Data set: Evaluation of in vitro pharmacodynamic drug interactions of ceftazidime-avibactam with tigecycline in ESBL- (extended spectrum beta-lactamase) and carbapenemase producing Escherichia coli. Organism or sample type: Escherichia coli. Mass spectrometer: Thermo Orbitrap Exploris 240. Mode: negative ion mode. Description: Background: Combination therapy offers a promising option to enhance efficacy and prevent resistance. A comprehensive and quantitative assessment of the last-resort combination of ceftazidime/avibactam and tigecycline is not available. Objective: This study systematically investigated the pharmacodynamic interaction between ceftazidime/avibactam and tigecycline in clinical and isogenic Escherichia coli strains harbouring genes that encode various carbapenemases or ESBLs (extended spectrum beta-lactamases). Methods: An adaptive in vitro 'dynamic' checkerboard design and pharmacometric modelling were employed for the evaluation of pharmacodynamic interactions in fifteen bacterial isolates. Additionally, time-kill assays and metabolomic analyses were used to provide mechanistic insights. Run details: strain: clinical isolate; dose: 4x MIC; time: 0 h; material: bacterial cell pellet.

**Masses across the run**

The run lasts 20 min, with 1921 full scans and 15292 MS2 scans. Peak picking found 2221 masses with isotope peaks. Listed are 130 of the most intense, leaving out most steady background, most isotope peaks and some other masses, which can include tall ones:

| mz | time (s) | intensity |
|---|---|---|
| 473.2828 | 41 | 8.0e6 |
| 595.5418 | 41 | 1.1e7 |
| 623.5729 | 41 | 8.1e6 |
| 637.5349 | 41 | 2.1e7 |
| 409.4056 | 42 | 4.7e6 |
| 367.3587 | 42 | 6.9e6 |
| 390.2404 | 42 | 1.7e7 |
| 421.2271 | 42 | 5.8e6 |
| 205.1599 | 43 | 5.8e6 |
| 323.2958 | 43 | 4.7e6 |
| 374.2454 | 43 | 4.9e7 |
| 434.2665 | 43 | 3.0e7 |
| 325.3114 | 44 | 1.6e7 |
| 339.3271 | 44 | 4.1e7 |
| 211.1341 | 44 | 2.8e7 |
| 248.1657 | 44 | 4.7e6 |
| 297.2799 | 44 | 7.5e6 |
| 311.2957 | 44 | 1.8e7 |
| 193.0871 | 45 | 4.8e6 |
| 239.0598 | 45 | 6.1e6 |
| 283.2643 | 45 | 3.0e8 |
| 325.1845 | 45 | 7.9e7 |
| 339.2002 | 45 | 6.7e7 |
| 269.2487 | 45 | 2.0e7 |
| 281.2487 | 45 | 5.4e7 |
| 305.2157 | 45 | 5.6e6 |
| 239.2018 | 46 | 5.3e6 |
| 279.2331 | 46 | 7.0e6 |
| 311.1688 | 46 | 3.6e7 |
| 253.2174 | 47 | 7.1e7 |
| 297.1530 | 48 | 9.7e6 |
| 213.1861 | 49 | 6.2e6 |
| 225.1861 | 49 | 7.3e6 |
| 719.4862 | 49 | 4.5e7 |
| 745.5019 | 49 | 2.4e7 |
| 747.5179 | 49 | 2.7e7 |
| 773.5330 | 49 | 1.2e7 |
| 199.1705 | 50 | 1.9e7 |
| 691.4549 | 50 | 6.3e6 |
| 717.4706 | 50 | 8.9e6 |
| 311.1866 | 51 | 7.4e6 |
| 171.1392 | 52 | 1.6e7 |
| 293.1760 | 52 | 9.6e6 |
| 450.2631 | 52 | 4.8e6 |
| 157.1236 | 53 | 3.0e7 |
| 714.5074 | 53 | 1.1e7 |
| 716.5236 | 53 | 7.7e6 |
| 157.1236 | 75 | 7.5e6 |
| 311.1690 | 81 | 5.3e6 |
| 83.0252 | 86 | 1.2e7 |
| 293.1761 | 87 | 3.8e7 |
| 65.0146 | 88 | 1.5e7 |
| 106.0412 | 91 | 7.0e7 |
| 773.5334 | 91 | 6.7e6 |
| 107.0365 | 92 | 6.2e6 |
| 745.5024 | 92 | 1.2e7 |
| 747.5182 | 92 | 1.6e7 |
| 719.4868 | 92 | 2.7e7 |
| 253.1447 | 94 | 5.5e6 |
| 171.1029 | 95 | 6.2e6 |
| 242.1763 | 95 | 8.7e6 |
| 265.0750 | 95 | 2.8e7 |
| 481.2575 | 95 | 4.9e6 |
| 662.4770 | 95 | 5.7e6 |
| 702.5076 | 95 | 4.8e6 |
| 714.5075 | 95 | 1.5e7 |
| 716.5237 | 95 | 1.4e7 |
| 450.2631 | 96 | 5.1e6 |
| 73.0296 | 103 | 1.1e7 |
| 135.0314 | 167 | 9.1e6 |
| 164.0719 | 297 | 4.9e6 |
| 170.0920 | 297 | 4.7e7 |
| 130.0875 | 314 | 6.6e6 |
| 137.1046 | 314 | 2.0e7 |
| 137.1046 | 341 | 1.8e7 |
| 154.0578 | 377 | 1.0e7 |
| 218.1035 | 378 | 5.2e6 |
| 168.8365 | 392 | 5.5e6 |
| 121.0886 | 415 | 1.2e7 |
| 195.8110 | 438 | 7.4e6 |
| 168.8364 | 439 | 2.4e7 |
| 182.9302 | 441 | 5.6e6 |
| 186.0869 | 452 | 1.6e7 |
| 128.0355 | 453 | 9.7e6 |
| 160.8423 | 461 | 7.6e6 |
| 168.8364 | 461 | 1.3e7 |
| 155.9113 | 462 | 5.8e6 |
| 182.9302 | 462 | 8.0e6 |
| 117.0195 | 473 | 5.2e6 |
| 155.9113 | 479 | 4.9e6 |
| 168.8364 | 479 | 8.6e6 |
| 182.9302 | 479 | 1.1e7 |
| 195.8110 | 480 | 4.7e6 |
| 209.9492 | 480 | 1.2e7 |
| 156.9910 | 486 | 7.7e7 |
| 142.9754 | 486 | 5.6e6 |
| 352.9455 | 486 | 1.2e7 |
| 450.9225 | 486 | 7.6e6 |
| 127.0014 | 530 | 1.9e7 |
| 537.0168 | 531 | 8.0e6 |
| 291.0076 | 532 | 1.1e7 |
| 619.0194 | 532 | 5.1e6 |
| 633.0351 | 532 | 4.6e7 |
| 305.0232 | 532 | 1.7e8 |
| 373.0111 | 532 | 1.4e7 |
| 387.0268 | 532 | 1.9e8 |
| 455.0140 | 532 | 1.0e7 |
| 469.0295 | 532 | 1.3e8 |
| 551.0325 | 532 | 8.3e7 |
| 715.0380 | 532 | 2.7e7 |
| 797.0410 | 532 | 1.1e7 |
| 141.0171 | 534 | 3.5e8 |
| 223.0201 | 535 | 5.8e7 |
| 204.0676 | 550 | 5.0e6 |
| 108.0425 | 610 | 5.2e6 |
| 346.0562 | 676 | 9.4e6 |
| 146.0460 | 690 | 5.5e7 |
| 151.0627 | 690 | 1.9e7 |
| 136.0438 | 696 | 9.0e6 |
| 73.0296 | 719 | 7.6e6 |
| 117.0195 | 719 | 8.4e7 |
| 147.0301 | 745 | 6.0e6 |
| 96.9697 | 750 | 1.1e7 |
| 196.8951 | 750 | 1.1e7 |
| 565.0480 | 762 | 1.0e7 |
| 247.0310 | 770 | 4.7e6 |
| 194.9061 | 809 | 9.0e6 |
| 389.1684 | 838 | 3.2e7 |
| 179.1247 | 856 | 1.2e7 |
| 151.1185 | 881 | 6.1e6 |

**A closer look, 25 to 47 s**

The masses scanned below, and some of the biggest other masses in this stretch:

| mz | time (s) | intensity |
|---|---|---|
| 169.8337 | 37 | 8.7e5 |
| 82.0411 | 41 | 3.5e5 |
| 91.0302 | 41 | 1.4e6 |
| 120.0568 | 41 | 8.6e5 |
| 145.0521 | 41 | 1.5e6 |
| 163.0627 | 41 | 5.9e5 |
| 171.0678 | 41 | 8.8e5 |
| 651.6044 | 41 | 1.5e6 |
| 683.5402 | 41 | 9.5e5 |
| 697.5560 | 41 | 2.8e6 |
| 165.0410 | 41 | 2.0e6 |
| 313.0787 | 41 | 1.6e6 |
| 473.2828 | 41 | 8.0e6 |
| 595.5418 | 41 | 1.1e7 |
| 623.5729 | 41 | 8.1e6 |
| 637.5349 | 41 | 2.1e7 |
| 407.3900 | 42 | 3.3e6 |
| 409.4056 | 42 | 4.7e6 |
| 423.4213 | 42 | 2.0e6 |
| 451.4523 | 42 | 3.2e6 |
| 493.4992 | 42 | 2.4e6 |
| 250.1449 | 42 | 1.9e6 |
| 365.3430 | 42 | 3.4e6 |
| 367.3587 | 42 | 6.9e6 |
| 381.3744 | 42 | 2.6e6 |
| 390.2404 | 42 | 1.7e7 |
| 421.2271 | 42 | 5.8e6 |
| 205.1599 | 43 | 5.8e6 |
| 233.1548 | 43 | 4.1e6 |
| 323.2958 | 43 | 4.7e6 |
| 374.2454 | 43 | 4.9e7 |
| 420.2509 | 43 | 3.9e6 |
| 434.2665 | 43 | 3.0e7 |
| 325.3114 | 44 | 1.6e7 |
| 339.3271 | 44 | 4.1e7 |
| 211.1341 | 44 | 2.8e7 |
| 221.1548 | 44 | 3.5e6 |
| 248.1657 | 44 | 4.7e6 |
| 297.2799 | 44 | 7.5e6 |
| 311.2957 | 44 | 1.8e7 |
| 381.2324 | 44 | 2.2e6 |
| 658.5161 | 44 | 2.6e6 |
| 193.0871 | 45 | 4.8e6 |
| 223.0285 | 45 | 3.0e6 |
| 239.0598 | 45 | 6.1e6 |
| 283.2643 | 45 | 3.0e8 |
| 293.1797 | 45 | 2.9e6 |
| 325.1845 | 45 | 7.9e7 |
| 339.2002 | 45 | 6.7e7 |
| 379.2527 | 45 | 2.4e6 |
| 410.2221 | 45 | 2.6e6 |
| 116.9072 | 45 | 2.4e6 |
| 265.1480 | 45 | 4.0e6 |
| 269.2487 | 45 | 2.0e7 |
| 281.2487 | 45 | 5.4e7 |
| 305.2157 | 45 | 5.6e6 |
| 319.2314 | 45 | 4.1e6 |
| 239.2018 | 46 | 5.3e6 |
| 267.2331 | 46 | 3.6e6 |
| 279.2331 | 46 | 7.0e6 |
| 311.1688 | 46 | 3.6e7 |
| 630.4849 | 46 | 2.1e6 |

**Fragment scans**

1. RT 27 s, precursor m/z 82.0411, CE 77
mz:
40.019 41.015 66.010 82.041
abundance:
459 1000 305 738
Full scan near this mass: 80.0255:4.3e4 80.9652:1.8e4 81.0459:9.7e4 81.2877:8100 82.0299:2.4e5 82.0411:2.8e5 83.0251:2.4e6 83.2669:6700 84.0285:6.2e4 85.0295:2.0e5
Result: The ion is C3H4N3-. Confidence 1.00.
Peaks: 40.019: C2H2N- (CH2N2 lost); 82.041: C3H4N3- (precursor)

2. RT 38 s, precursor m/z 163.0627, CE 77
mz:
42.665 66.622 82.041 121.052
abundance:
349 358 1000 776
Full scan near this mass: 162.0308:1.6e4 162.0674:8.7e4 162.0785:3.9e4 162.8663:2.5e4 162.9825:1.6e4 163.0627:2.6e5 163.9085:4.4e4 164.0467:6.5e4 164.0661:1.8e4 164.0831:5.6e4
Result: Likely formula C7H8N4O ([M-H]-, ion C7H7N4O-). Confidence 0.81.
Peaks: 82.041: C3H4N3- (C4H3NO lost); 121.052: C5H5N4- (C2H2O lost)

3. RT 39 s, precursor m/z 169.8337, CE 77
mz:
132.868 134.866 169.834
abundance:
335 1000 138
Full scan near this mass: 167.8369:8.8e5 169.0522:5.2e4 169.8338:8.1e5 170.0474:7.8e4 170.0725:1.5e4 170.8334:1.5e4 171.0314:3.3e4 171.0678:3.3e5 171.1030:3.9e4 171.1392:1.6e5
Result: Reads as inorganic or metal-containing ion. This scan alone may not settle the call. Confidence 0.78.

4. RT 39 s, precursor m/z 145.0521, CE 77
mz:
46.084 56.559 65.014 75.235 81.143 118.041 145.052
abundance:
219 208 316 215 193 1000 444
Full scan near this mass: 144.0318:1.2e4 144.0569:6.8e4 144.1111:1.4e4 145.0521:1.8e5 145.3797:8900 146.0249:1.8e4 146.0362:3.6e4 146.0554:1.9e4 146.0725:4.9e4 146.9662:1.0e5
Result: Likely formula C7H6N4 ([M-H]-, ion C7H5N4-). Confidence 0.98.
Peaks: 65.014: C3HN2- (C4H4N2 lost); 118.041: C6H4N3- (HCN lost); 145.052: C7H5N4- (precursor)

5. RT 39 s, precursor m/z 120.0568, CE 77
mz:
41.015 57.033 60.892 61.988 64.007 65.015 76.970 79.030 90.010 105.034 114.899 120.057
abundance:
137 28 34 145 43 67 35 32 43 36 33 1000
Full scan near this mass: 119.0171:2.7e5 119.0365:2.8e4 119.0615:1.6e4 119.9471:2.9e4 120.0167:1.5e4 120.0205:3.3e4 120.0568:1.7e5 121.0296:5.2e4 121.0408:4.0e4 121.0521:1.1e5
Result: The ion is C6H6N3-. Confidence 0.97.
Peaks: 64.007: C3N2-•; 65.015: C3HN2- (C3H5N lost); 79.030: C4H3N2- (C2H3N lost); 90.010: C4N3- (C2H6 lost); 105.034: C5H3N3-•; 120.057: C6H6N3- (precursor)

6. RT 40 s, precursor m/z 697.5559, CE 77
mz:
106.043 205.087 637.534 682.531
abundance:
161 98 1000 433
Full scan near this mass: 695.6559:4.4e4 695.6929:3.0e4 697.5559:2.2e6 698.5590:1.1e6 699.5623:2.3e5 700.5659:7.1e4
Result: [M+CH3COO]- of C46H70O; best candidate, uncertain: 2-octaprenylphenol, CC(C)=CCCC(C)=CCCC(C)=CCCC(C)=CCCC(C)=CCCC(C)=CCCC(C)=CCCC(C)=CCc1ccccc1O. This ion alone may not settle the call. Confidence 0.66.
Peaks: 106.043: C7H6O-•; 205.087: C12H13O3-; 637.534: C46H69O- (C2H4O2 lost)

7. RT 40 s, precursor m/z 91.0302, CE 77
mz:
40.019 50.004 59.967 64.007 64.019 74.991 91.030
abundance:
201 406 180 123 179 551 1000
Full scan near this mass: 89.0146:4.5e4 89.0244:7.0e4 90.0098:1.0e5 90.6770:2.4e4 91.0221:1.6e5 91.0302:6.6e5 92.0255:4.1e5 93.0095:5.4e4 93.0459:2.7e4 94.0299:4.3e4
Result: Neutral losses: HCN to 64.019.

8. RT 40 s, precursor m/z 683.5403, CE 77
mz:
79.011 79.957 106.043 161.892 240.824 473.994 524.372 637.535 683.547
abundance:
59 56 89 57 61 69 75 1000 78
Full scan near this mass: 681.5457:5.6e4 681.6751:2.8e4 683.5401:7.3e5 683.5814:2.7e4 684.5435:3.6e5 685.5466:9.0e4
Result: Reads as inorganic or metal-containing ion. Confidence 0.65.

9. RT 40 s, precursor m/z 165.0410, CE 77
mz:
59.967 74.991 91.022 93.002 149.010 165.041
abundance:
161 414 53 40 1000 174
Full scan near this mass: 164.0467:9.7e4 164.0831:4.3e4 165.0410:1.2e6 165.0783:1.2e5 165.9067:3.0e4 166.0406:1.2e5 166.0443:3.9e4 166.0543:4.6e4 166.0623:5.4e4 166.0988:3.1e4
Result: Candidate ion formulas, none certain: C6H13OS2- 0.45.

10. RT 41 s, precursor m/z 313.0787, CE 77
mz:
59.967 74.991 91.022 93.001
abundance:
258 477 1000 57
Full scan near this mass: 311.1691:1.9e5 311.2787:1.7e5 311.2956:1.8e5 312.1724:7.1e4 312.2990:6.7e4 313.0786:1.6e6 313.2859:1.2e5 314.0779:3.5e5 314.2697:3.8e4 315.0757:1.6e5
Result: Candidate ion formulas, none certain: C11H21O6S2- 0.83; C14H18ClN2O2S- 0.11. The first would be C11H22O6S2 as [M-H]-. Assuming C11H21O6S2-: assigned product ions: 93.001 C2H5O2S-, 91.022 C3H7OS-, 74.991 C2H3OS-.

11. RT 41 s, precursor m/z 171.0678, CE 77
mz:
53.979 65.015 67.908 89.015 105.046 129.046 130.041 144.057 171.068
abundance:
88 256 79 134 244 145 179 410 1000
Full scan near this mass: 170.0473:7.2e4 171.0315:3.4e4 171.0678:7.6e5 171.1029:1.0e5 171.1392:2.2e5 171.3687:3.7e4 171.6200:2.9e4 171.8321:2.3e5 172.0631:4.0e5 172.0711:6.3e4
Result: Likely formula C9H8N4 ([M-H]-, ion C9H7N4-). This scan alone may not settle the call. Confidence 0.86.
Candidates for C9H8N4 [M-H]-, with the chance of each: pentane-1,1,5,5-tetracarbonitrile, N#CC(C#N)CCCC(C#N)C#N: 0.08; C=C1CC(C)=NC(C#N)=C(C#N)N1: 0.03; not listed: 0.89
Peaks: 65.015: C3HN2-; 105.046: C6H5N2- (C3H2N2 lost); 129.046: C8H5N2- (CH2N2 lost); 130.041: C7H4N3- (C2H3N lost); 144.057: C8H6N3- (HCN lost); 171.068: C9H7N4- (precursor)

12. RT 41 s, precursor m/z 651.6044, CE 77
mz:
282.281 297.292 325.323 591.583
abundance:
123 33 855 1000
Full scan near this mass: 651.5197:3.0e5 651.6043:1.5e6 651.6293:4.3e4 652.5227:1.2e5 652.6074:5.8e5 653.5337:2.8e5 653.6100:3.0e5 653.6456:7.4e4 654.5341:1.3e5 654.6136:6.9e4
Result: The ion is C40H79N2O4-. Confidence 1.00.
Peaks: 282.281: C18H36NO-; 325.323: C20H41N2O-; 591.583: C38H75N2O2- (C2H4O2 lost)

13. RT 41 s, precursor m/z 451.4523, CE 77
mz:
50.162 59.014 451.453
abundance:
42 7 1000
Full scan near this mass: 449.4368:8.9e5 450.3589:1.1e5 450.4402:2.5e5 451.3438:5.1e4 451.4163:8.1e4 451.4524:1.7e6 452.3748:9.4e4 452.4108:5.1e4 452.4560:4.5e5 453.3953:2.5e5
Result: The ion is C30H59O2-. This scan alone may not settle the call.

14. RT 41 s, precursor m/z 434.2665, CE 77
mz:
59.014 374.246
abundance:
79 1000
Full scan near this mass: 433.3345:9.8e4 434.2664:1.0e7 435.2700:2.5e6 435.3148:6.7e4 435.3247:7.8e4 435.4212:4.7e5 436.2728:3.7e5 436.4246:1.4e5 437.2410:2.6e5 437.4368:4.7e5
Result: Likely formula C21H33N3O3 ([M+CH3COO]-, ion C23H36N3O5-). Confidence 0.78. Likely class: Benzene and substituted derivatives.
Candidates for C21H33N3O3 [M+CH3COO]-, with the chance of each: CC(C)(C)C(=O)Nc1cc(NC(=O)C(C)(C)C)cc(NC(=O)C(C)(C)C)c1: 0.49; N-[3,5-bis(3-methylbutanoylamino)phenyl]-3-methylbutanamide, CC(C)CC(=O)Nc1cc(NC(=O)CC(C)C)cc(NC(=O)CC(C)C)c1: 0.04; not listed: 0.47
Peaks: 59.014: C2H3O2-; 374.246: C21H32N3O3- (C2H4O2 lost)

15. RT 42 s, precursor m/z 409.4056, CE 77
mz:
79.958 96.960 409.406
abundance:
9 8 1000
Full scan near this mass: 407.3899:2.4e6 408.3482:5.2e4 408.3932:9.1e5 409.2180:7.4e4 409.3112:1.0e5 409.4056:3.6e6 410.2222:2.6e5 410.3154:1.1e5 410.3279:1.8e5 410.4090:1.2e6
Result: Tentative composition C27H53O2-.

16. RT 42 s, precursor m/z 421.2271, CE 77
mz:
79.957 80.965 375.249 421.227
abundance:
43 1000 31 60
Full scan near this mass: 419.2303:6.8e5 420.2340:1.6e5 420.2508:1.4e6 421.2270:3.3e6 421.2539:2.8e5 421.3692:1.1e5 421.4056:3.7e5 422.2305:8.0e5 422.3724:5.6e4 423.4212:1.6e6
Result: [M-H]- of C20H38O7S; best candidate, uncertain: Docusate, CCCCC(CC)COC(=O)CC(C(=O)OCC(CC)CCCC)S(=O)(=O)O. Confidence 0.52. Likely class: Fatty Acyls.
Candidates for C20H38O7S [M-H]-, with the chance of each: Docusate, CCCCC(CC)COC(=O)CC(C(=O)OCC(CC)CCCC)S(=O)(=O)O: 0.52; 1,4-dioctoxy-1,4-dioxobutane-2-sulfonic acid, CCCCCCCCOC(=O)CC(C(=O)OCCCCCCCC)S(=O)(=O)O: 0.10; CC(COC(=O)CC(C(=O)OCC(C)CC(C)(C)C)S(=O)(=O)O)CC(C)(C)C: 0.06; CCCC(C)C(CC)OC(=O)CC(C(=O)OC(CC)C(C)CCC)S(=O)(=O)O: 0.05; not listed: 0.27
Peaks: 80.965: HO3S-; 421.227: C20H37O7S- (precursor)

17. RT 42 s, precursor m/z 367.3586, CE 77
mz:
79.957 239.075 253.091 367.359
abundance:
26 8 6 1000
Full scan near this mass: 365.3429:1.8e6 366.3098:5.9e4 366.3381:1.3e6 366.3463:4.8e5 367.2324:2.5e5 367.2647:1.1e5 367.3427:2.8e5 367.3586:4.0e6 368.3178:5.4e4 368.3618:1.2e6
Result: Tentative composition C24H47O2-.

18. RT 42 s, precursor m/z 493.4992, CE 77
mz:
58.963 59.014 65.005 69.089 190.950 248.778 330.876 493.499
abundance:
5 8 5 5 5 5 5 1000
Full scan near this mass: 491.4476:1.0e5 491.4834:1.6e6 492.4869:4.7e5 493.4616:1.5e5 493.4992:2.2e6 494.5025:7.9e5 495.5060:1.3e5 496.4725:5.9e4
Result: Tentative composition C33H65O2-.

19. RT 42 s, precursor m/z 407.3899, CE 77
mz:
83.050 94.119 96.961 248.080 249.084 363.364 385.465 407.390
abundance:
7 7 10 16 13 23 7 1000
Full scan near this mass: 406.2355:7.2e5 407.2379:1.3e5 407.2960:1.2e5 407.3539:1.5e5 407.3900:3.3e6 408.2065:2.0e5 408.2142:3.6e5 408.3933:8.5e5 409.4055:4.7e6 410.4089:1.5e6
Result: Tentative composition C27H51O2-.

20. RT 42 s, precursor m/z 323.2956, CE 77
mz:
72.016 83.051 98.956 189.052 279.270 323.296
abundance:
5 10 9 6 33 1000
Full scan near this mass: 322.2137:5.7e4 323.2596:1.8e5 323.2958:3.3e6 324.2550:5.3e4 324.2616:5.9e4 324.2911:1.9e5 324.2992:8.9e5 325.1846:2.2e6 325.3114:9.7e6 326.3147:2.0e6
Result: Likely formula C21H40O2 ([M-H]-, ion C21H39O2-). Confidence 0.97.
Peaks: 83.051: C5H7O-; 279.270: C19H35O- (C2H4O lost); 323.296: C21H39O2- (precursor)

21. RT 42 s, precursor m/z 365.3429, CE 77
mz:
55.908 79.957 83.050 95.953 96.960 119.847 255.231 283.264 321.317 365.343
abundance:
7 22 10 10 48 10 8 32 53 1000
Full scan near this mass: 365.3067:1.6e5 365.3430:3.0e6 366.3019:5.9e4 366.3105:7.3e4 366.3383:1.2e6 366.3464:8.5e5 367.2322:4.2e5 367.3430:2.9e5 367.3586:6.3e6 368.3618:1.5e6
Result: Likely formula C24H46O2 ([M-H]-, ion C24H45O2-).

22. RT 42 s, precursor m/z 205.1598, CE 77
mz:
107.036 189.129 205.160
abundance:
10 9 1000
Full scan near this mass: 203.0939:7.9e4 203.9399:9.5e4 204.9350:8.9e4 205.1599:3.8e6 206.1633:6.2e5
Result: Likely formula C14H22O ([M-H]-, ion C14H21O-).

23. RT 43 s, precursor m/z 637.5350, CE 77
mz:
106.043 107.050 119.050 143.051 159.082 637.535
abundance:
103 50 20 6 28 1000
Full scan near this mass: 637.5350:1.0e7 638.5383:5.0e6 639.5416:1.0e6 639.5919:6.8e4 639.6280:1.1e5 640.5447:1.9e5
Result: Likely 2-octaprenylphenol, CC(C)=CCCC(C)=CCCC(C)=CCCC(C)=CCCC(C)=CCCC(C)=CCCC(C)=CCCC(C)=CCc1ccccc1O (C46H70O, [M-H]-). Confidence 0.72.
Candidates for C46H70O [M-H]-, with the chance of each: 2-octaprenylphenol, CC(C)=CCCC(C)=CCCC(C)=CCCC(C)=CCCC(C)=CCCC(C)=CCCC(C)=CCCC(C)=CCc1ccccc1O: 0.72; not listed: 0.28
Peaks: 106.043: C7H6O-•; 107.050: C7H7O- from *Cc1ccccc1O; 119.050: C8H7O-; 143.051: C10H7O-; 159.082: C11H11O- from *CC(C)=CCc1ccccc1O; 637.535: C46H69O- (precursor)

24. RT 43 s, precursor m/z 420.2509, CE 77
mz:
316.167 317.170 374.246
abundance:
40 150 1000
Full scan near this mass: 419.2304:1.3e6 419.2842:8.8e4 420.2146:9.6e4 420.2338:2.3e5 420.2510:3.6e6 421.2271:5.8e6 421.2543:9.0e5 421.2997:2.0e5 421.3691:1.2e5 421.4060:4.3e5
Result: Appears at about the same time as scan 14, and the two masses fit one molecule, C21H33N3O3, as [M+CH3COO]- there and [M+HCOO]- here. The ion is then C22H34N3O5-.
Peaks: 316.167: C17H22N3O3-; 374.246: C21H32N3O3- (CH2O2 lost)

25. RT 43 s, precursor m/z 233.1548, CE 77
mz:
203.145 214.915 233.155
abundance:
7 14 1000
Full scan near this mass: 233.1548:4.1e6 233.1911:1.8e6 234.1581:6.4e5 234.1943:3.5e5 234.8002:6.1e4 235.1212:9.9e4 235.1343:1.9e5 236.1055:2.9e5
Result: Likely formula C15H22O2 ([M-H]-, ion C15H21O2-).

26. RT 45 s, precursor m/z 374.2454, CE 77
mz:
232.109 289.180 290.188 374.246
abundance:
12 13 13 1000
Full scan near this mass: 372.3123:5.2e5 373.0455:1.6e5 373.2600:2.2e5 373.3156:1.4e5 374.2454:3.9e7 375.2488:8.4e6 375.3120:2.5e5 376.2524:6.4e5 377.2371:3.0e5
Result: Appears at about the same time as scan 14, and together they fit one molecule, C21H33N3O3, as [M+CH3COO]- there and [M-H]- here. That would make the ion C21H32N3O3-.
Candidates for C21H33N3O3 [M-H]-, with the chance of each: CC(C)(C)C(=O)Nc1cc(NC(=O)C(C)(C)C)cc(NC(=O)C(C)(C)C)c1: 0.46; CC(C)(C)C(=O)Nc1ccc(NC(=O)C(C)(C)C)c(NC(=O)C(C)(C)C)c1: 0.07; N-[3,5-bis(2-methylbutanoylamino)phenyl]-2-methylbutanamide, CCC(C)C(=O)Nc1cc(NC(=O)C(C)CC)cc(NC(=O)C(C)CC)c1: 0.05; not listed: 0.42
Peaks: 232.109: C12H14N3O2-; 289.180: C16H23N3O2-•; 290.188: C16H24N3O2- (C5H8O lost); 374.246: C21H32N3O3- (precursor)

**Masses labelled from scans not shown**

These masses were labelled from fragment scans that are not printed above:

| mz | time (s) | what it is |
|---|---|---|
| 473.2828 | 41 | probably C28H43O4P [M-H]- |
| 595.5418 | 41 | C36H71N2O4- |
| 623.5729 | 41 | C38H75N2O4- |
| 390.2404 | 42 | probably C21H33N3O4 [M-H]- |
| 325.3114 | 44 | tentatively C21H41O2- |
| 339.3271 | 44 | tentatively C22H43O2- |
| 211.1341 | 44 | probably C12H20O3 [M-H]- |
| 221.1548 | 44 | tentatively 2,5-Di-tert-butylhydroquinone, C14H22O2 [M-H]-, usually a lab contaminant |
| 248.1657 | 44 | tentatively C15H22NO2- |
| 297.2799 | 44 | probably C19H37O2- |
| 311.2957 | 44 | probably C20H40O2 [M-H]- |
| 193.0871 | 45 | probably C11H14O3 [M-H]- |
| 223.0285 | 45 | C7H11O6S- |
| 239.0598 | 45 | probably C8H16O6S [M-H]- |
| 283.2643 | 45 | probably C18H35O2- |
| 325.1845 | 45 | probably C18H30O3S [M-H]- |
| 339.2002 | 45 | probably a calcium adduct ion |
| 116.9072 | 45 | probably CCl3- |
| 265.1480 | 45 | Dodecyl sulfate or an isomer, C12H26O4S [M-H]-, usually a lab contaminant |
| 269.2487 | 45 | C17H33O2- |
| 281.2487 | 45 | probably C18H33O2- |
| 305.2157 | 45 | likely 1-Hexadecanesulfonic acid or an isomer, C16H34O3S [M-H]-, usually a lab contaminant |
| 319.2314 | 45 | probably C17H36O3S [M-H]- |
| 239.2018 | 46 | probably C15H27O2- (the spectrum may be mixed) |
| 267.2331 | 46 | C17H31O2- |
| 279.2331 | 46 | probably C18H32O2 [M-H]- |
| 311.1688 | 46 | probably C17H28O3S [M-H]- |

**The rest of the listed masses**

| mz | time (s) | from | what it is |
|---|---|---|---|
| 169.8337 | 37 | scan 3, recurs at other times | probably an inorganic or metal-containing ion (perhaps background, or a peak's tail) |
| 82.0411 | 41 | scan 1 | C3H4N3- |
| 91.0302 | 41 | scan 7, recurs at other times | unknown (perhaps background, or a peak's tail) |
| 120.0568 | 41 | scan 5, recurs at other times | C6H6N3- (perhaps background, or a peak's tail) |
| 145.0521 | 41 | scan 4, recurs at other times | probably C7H6N4 [M-H]- (perhaps background, or a peak's tail) |
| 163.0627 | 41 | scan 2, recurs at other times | probably C7H8N4O [M-H]- (perhaps background, or a peak's tail) |
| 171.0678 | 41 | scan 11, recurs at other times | probably C9H8N4 [M-H]- (perhaps background, or a peak's tail) |
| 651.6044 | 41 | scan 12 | C40H79N2O4- |
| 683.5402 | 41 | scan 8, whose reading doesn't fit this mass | unknown |
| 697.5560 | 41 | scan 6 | tentatively 2-octaprenylphenol, C46H70O [M+CH3COO]- |
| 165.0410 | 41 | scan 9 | unknown |
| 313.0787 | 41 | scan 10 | unknown |
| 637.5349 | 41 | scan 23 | likely 2-octaprenylphenol, C46H70O [M-H]- |
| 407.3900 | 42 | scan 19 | tentatively C27H51O2- |
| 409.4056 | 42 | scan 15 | tentatively C27H53O2- |
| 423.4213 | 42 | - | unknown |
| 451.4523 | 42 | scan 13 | probably C30H59O2- |
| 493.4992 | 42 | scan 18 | tentatively C33H65O2- |
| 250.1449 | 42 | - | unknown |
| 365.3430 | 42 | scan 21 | probably C24H46O2 [M-H]- |
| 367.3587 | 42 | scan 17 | tentatively C24H47O2- |
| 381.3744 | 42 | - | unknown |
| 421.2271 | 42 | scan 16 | tentatively Docusate, C20H38O7S [M-H]-, usually a lab contaminant |
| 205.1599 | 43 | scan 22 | probably C14H22O [M-H]- |
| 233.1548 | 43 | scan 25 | probably C15H22O2 [M-H]- |
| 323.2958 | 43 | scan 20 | probably C21H40O2 [M-H]- |
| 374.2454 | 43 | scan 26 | probably C21H33N3O3 [M-H]- |
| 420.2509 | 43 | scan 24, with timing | probably [M+HCOO]- of the molecule that gives 374.2454 (C21H33N3O3) |
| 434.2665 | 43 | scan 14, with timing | probably [M+CH3COO]- of the molecule that gives 374.2454 (C21H33N3O3) |
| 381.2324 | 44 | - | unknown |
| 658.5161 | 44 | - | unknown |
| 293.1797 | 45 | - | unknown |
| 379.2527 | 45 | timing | probably [M+CH3COO]- of the molecule that gives 319.2314 (C17H36O3S) |
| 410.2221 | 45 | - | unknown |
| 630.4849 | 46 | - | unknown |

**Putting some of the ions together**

- At 43 s, 3 masses probably come from one molecule, C21H33N3O3: 374.2454 [M-H]-, 420.2509 [M+HCOO]- and 434.2665 [M+CH3COO]-.
- At 45 s, 2 masses probably come from one molecule, C17H36O3S: 319.2314 [M-H]- and 379.2527 [M+CH3COO]-.